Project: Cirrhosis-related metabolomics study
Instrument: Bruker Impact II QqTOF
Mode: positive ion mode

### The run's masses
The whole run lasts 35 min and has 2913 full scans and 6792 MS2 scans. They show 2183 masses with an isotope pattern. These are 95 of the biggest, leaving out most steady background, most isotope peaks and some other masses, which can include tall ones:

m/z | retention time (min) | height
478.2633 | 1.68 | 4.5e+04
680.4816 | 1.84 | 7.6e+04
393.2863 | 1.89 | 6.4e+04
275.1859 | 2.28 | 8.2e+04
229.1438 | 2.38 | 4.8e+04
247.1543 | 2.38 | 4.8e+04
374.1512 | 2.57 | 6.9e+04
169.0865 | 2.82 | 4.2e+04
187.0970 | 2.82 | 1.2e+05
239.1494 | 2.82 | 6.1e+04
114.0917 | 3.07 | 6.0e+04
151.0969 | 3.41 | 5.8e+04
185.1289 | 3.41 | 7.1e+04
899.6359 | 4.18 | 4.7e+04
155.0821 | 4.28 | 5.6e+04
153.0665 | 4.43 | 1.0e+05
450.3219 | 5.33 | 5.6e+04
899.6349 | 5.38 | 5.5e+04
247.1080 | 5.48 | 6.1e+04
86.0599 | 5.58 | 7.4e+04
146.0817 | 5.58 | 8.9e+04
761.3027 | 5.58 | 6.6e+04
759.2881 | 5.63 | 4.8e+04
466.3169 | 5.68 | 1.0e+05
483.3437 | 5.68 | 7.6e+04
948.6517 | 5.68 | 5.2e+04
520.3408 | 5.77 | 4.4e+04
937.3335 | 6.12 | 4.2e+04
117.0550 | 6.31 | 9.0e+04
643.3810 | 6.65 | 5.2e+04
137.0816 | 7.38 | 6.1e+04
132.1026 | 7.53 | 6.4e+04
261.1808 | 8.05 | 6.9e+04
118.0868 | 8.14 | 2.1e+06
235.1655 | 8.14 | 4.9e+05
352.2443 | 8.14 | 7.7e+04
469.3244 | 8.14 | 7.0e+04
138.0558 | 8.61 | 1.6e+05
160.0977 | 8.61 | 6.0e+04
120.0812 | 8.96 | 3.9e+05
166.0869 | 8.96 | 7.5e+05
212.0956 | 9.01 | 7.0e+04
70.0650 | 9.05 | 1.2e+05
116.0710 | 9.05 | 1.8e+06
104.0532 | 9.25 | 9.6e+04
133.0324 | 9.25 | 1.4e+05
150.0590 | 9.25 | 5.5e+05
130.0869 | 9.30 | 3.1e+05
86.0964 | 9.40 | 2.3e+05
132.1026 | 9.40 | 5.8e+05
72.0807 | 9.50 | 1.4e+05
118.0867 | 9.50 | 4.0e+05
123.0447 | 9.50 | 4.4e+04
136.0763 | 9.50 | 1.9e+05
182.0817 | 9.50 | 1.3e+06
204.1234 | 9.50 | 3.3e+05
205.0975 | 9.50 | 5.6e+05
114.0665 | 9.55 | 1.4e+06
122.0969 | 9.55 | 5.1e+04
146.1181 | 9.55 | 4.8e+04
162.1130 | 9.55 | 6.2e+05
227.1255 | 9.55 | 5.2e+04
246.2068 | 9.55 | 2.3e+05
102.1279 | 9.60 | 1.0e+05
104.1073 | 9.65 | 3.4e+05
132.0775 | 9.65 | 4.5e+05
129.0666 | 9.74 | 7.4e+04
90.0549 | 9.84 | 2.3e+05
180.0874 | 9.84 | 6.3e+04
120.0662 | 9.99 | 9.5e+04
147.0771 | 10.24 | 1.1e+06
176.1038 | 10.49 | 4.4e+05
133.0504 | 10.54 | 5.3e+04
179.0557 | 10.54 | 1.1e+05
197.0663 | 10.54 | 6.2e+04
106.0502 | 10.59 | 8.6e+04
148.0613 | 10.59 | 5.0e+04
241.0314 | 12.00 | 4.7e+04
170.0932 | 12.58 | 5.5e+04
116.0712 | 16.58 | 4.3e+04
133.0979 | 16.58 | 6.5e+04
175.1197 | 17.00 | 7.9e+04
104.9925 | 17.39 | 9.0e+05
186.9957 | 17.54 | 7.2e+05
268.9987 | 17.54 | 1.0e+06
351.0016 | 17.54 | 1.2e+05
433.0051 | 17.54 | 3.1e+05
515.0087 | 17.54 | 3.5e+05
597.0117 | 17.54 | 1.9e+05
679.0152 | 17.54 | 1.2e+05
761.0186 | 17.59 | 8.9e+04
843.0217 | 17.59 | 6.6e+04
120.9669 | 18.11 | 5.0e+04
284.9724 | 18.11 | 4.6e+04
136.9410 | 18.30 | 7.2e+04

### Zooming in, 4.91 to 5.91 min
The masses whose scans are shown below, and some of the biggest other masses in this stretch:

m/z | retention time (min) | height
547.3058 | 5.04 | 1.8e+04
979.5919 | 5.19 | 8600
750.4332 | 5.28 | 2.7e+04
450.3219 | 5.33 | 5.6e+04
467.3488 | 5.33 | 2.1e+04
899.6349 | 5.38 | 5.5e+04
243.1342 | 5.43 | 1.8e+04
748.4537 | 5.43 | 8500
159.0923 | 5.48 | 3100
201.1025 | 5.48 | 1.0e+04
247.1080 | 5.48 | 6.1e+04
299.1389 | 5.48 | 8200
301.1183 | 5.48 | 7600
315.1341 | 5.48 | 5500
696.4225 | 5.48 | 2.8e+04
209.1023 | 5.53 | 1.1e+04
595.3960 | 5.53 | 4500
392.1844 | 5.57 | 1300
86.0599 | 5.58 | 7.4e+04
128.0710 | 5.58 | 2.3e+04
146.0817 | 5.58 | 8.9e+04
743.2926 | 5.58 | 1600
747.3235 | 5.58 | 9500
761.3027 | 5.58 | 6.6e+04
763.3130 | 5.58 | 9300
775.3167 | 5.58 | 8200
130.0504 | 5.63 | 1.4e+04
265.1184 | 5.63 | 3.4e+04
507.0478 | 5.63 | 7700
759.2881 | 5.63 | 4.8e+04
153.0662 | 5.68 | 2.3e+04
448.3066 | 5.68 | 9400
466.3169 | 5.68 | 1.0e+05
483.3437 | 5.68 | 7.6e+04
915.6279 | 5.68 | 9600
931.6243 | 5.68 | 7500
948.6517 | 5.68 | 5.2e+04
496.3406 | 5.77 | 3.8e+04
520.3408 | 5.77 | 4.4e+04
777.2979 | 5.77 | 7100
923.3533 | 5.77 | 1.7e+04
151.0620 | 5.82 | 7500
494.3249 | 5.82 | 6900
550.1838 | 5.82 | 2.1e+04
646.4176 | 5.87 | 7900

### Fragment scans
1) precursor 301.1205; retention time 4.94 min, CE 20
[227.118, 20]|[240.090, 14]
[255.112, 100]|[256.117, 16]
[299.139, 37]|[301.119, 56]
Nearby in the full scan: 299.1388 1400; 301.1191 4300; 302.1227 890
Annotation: C16H17N2O4+; most likely C16H16N2O4 as [M+H]+. No structure assigned.
Peak assignments: m/z 301.119 C16H17N2O4+ (precursor); m/z 255.112 C15H15N2O2+; m/z 227.118 C14H15N2O+

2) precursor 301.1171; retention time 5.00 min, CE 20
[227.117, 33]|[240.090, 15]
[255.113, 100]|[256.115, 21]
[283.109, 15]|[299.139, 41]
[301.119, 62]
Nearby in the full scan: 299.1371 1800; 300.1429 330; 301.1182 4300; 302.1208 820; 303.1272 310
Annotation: Tentative composition C16H17N2O4+.
Peak assignments: m/z 301.119 C16H17N2O4+ (precursor); m/z 283.109 C16H15N2O3+; m/z 255.113 C15H15N2O2+; m/z 227.117 C14H15N2O+

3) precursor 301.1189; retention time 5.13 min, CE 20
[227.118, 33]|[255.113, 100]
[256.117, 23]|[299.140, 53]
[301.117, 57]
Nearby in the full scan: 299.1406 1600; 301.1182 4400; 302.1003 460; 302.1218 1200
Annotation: C16H17N2O4+; most likely C16H16N2O4 as [M+H]+. No structure assigned.
Peak assignments: m/z 301.117 C16H17N2O4+ (precursor); m/z 255.113 C15H15N2O2+; m/z 227.118 C14H15N2O+

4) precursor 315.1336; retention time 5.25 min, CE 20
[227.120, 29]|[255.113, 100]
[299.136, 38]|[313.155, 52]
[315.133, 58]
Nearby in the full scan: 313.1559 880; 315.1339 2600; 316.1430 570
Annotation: Tentative composition C17H19N2O4+.
Peak assignments: m/z 315.133 C17H19N2O4+ (precursor); m/z 255.113 C15H15N2O2+; m/z 227.120 C14H15N2O+
Structure candidates for C17H18N2O4 [M+H]+, most likely first: DMCM, CCc1c(C(=O)OC)ncc2[nH]c3cc(OC)c(OC)cc3c12 (48%); not listed (52%)

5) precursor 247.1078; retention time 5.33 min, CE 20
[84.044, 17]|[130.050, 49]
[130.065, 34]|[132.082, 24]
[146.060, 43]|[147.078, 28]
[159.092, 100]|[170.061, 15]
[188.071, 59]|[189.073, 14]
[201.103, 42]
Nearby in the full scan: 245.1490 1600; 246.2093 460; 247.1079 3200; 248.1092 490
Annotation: [M+H]+ of C13H14N2O3. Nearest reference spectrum N-Acetyltryptophan, CC(=O)NC(Cc1c[nH]c2ccccc12)C(=O)O; the fit is partial, so an isomer is as likely.
Peak assignments: m/z 201.103 C12H13N2O+; m/z 188.071 C11H10NO2+; m/z 170.061 C11H8NO+; m/z 159.092 C10H11N2+; m/z 146.060 C9H8NO+; m/z 132.082 C9H10N+; m/z 130.065 C9H8N+

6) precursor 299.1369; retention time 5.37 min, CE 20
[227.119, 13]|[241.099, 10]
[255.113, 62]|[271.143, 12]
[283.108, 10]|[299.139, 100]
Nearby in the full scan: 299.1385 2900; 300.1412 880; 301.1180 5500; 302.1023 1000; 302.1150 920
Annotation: Precursor loses CO to 271.143. Candidate ion formulas, none certain: C17H19N2O3+, score 0.25.

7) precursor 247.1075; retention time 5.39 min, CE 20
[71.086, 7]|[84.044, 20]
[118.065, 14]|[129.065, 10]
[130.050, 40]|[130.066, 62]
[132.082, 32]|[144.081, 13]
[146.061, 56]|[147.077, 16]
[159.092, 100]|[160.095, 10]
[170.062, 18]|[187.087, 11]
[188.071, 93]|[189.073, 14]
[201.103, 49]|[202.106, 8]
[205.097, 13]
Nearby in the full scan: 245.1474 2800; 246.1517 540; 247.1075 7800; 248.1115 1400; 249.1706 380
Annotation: Level 3: C13H14N2O3 | [M+H]+ | N-Acetyltryptophan or isomer | CC(=O)NC(Cc1c[nH]c2ccccc12)C(=O)O. Class: Carboxylic acids and derivatives.
Peak assignments: m/z 205.097 C11H13N2O2+; m/z 201.103 C12H13N2O+; m/z 188.071 C11H10NO2+; m/z 187.087 C11H11N2O+; m/z 170.062 C11H8NO+; m/z 159.092 C10H11N2+; m/z 146.061 C9H8NO+; m/z 144.081 C10H10N+; m/z 132.082 C9H10N+; m/z 130.066 C9H8N+; m/z 118.065 C8H8N+

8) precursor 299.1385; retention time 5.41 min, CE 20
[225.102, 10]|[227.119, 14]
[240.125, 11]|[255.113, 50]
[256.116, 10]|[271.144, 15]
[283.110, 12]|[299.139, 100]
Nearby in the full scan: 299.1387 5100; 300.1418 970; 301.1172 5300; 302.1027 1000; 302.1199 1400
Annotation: Precursor loses CO to 271.144. Candidate ion formulas, none certain: C17H19N2O3+, score 0.61. The first would be C17H18N2O3 as [M+H]+. If C17H19N2O3+: peaks explained: 283.110 C16H15N2O3+, 271.144 C16H19N2O2+, 255.113 C15H15N2O2+, 227.119 C14H15N2O+, 225.102 C14H13N2O+. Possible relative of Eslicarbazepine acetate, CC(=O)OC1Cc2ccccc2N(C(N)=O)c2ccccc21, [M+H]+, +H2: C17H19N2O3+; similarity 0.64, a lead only.

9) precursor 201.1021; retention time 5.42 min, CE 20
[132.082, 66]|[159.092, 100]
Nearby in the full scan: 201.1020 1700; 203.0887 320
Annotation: Elutes with scan 5, whose fragments include this mass, so it may be a piece broken off in the ion source. From this scan alone: The ion is C12H13N2O+.
Peak assignments: m/z 159.092 C10H11N2+; m/z 132.082 C9H10N+

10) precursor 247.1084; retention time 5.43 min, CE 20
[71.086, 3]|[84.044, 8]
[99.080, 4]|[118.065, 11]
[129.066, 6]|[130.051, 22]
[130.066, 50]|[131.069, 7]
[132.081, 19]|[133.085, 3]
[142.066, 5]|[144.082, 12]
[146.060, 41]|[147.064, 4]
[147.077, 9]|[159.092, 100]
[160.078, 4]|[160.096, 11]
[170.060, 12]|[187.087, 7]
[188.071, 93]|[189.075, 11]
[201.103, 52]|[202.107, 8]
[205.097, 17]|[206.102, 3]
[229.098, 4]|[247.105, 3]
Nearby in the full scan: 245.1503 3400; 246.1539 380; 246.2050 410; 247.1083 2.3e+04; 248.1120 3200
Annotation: C13H14N2O3, seen as [M+H]+. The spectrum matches N-Acetyltryptophan, CC(=O)NC(Cc1c[nH]c2ccccc12)C(=O)O (MSI level 2).
Peak assignments: m/z 229.098 C13H13N2O2+; m/z 205.097 C11H13N2O2+; m/z 201.103 C12H13N2O+; m/z 188.071 C11H10NO2+ (*C(Cc1c[nH]c2ccccc12)C(=O)O); m/z 187.087 C11H11N2O+; m/z 170.060 C11H8NO+; m/z 160.078 C10H10NO+; m/z 159.092 C10H11N2+ tryptophan immonium; m/z 146.060 C9H8NO+; m/z 144.082 C10H10N+; m/z 142.066 C10H8N+; m/z 132.081 C9H10N+ (*Cc1c[nH]c2ccccc12); m/z 130.066 C9H8N+ indolylmethyl (quinolinium); m/z 118.065 C8H8N+ (*c1c[nH]c2ccccc12)

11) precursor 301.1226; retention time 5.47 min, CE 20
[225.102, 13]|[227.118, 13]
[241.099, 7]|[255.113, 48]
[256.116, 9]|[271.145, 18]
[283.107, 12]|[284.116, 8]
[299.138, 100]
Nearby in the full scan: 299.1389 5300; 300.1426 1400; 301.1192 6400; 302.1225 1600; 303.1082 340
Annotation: Reads as metal adduct ion.

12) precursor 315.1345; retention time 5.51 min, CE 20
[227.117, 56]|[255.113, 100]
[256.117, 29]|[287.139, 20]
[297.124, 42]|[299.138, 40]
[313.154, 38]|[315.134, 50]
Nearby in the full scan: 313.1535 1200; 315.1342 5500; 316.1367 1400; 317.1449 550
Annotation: Tentative composition C17H19N2O4+.
Peak assignments: m/z 315.134 C17H19N2O4+ (precursor); m/z 297.124 C17H17N2O3+; m/z 287.139 C16H19N2O3+; m/z 255.113 C15H15N2O2+; m/z 227.117 C14H15N2O+
Structure candidates for C17H18N2O4 [M+H]+, most likely first: DMCM, CCc1c(C(=O)OC)ncc2[nH]c3cc(OC)c(OC)cc3c12 (46%); not listed (54%)

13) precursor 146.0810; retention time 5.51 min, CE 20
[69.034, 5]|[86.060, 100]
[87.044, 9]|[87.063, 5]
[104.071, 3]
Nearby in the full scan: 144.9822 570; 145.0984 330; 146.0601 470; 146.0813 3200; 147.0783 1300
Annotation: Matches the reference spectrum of 4-acetamidobutanoate. Formula C6H11NO3, ion [M+H]+, structure CC(=O)NCCCC(=O)O. Belongs to Organic acids and derivatives / Carboxylic acids and derivatives.
Peak assignments: m/z 104.071 C4H10NO2+; m/z 87.044 C4H7O2+ (*CCCC(=O)O); m/z 86.060 C4H8NO+ (*CCNC(C)=O); m/z 69.034 C4H5O+

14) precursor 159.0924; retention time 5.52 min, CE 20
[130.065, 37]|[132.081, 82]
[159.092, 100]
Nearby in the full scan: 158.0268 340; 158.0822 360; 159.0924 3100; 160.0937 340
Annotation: Appears at about the same time as scan 10, whose fragments include this mass, so it may be a piece broken off in the ion source. From this scan alone: C10H11N2+; most likely C10H10N2 as [M+H]+. No structure assigned.
Peak assignments: m/z 159.092 C10H11N2+ (precursor); m/z 132.081 C9H10N+; m/z 130.065 C9H8N+

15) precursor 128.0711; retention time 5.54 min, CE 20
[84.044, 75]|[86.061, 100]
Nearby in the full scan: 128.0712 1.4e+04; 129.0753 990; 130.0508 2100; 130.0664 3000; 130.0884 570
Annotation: Likely 4-acetamidobutanoate, CC(=O)NCCCC(=O)O (C6H11NO3, [M+H-H2O]+). Likely class: Carboxylic acids and derivatives. Another ion of the same compound would help confirm this.
Peak assignments: m/z 86.061 C4H8NO+; m/z 84.044 C4H6NO+

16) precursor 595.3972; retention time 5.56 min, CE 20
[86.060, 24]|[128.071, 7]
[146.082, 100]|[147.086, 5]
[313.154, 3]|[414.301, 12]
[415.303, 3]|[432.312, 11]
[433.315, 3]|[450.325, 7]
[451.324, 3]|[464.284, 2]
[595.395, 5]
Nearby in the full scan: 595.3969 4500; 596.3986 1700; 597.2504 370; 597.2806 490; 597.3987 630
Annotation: Low-mass fragments fit 146.082 C6H12NO3+, 86.060 C4H8NO+. Candidate ion formulas, none certain: C32H55N2O8+, score 0.21.

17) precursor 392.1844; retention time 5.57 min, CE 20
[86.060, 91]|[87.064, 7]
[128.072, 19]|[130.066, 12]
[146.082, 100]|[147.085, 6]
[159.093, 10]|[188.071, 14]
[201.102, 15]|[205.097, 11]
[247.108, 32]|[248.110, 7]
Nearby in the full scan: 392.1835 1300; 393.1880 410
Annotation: Low-mass fragments fit 130.066 C9H8N+, 86.060 C4H8NO+. Candidate ion formulas, none certain: C19H26N3O6+, score 0.10.

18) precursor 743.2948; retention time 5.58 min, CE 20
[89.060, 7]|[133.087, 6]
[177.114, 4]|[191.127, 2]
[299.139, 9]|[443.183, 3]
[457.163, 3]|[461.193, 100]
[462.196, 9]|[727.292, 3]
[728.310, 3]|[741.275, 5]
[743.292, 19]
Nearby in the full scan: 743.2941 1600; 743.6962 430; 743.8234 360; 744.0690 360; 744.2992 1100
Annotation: Low-mass fragments fit 89.060 C4H9O2+. Candidate ion formulas, none certain: C36H48NaO15+, score 0.10.

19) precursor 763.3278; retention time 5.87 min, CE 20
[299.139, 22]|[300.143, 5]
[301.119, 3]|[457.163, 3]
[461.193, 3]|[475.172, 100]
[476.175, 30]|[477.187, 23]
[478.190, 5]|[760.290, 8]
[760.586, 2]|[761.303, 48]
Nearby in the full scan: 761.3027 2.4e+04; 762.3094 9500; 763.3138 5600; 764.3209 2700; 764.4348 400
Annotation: C39H47N4O12+; most likely C39H46N4O12 as [M+H]+. No structure assigned.

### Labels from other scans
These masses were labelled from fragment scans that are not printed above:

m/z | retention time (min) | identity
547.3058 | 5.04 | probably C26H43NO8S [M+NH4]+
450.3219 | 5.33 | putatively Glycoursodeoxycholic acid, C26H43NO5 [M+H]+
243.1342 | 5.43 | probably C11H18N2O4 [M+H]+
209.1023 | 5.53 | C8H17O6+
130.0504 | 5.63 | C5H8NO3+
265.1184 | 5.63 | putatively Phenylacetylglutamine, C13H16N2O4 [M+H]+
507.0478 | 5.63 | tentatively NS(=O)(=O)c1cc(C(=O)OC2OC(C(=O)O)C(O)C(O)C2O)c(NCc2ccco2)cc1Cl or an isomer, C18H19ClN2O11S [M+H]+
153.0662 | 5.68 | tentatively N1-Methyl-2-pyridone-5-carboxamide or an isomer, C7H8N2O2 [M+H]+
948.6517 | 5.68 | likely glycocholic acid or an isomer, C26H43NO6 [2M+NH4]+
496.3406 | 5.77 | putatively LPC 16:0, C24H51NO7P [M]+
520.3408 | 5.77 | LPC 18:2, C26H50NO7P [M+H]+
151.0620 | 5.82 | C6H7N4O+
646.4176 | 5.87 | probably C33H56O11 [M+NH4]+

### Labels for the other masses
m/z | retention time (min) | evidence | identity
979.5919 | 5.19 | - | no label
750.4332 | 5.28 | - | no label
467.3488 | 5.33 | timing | probably [M+NH4]+ of the molecule that gives 450.3219 (putatively Glycoursodeoxycholic acid)
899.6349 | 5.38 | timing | probably [2M+H]+ of the molecule that gives 450.3219 (putatively Glycoursodeoxycholic acid)
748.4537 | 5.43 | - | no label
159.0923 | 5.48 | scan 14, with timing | C10H11N2+, probably an in-source fragment of the molecule that gives 247.1080 (putatively N-Acetyltryptophan)
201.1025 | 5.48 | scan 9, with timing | C12H13N2O+, probably an in-source fragment of the molecule that gives 247.1080 (putatively N-Acetyltryptophan)
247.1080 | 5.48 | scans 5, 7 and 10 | putatively N-Acetyltryptophan, C13H14N2O3 [M+H]+
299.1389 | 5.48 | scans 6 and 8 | no label
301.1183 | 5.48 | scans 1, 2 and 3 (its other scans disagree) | probably C16H16N2O4 [M+H]+
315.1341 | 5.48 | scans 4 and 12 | tentatively C17H19N2O4+
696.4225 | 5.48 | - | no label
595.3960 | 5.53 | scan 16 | no label
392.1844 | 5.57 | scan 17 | no label
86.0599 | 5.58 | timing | probably an in-source fragment of the molecule that gives 146.0817 (putatively 4-acetamidobutanoate)
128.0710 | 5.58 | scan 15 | likely 4-acetamidobutanoate, C6H11NO3 [M+H-H2O]+
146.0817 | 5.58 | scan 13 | putatively 4-acetamidobutanoate, C6H11NO3 [M+H]+
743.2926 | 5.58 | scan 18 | no label
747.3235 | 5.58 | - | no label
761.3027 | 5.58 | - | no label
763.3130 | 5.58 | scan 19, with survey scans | probably an isotope peak of 761.3027, and not the ion that its scan alone suggests
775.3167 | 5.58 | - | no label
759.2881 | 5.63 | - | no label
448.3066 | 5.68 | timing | probably [M+H-H2O]+ of the molecule that gives 948.6517 (likely glycocholic acid or an isomer)
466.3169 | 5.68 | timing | probably [M+H]+ of the molecule that gives 948.6517 (likely glycocholic acid or an isomer)
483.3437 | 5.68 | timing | probably [M+NH4]+ of the molecule that gives 948.6517 (likely glycocholic acid or an isomer)
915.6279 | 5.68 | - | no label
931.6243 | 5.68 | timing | probably [2M+H]+ of the molecule that gives 948.6517 (likely glycocholic acid or an isomer)
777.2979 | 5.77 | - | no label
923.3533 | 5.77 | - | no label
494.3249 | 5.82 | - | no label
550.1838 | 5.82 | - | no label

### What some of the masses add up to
- At 5.33 min, 3 masses probably come from one molecule, putatively Glycoursodeoxycholic acid (C26H43NO5): 450.3219 [M+H]+, 467.3488 [M+NH4]+ and 899.6349 [2M+H]+.
- At 5.48 min, 3 masses probably come from one molecule, putatively N-Acetyltryptophan (C13H14N2O3): 247.1080 [M+H]+, 159.0923 fragment and 201.1025 fragment.
- At 5.58 min, 2 masses probably come from one molecule, putatively 4-acetamidobutanoate (C6H11NO3): 146.0817 [M+H]+ and 86.0599 fragment.
- At 5.68 min, 5 masses probably come from one molecule, likely glycocholic acid or an isomer (C26H43NO6): 948.6517 [2M+NH4]+, 466.3169 [M+H]+, 483.3437 [M+NH4]+, 448.3066 [M+H-H2O]+ and 931.6243 [2M+H]+.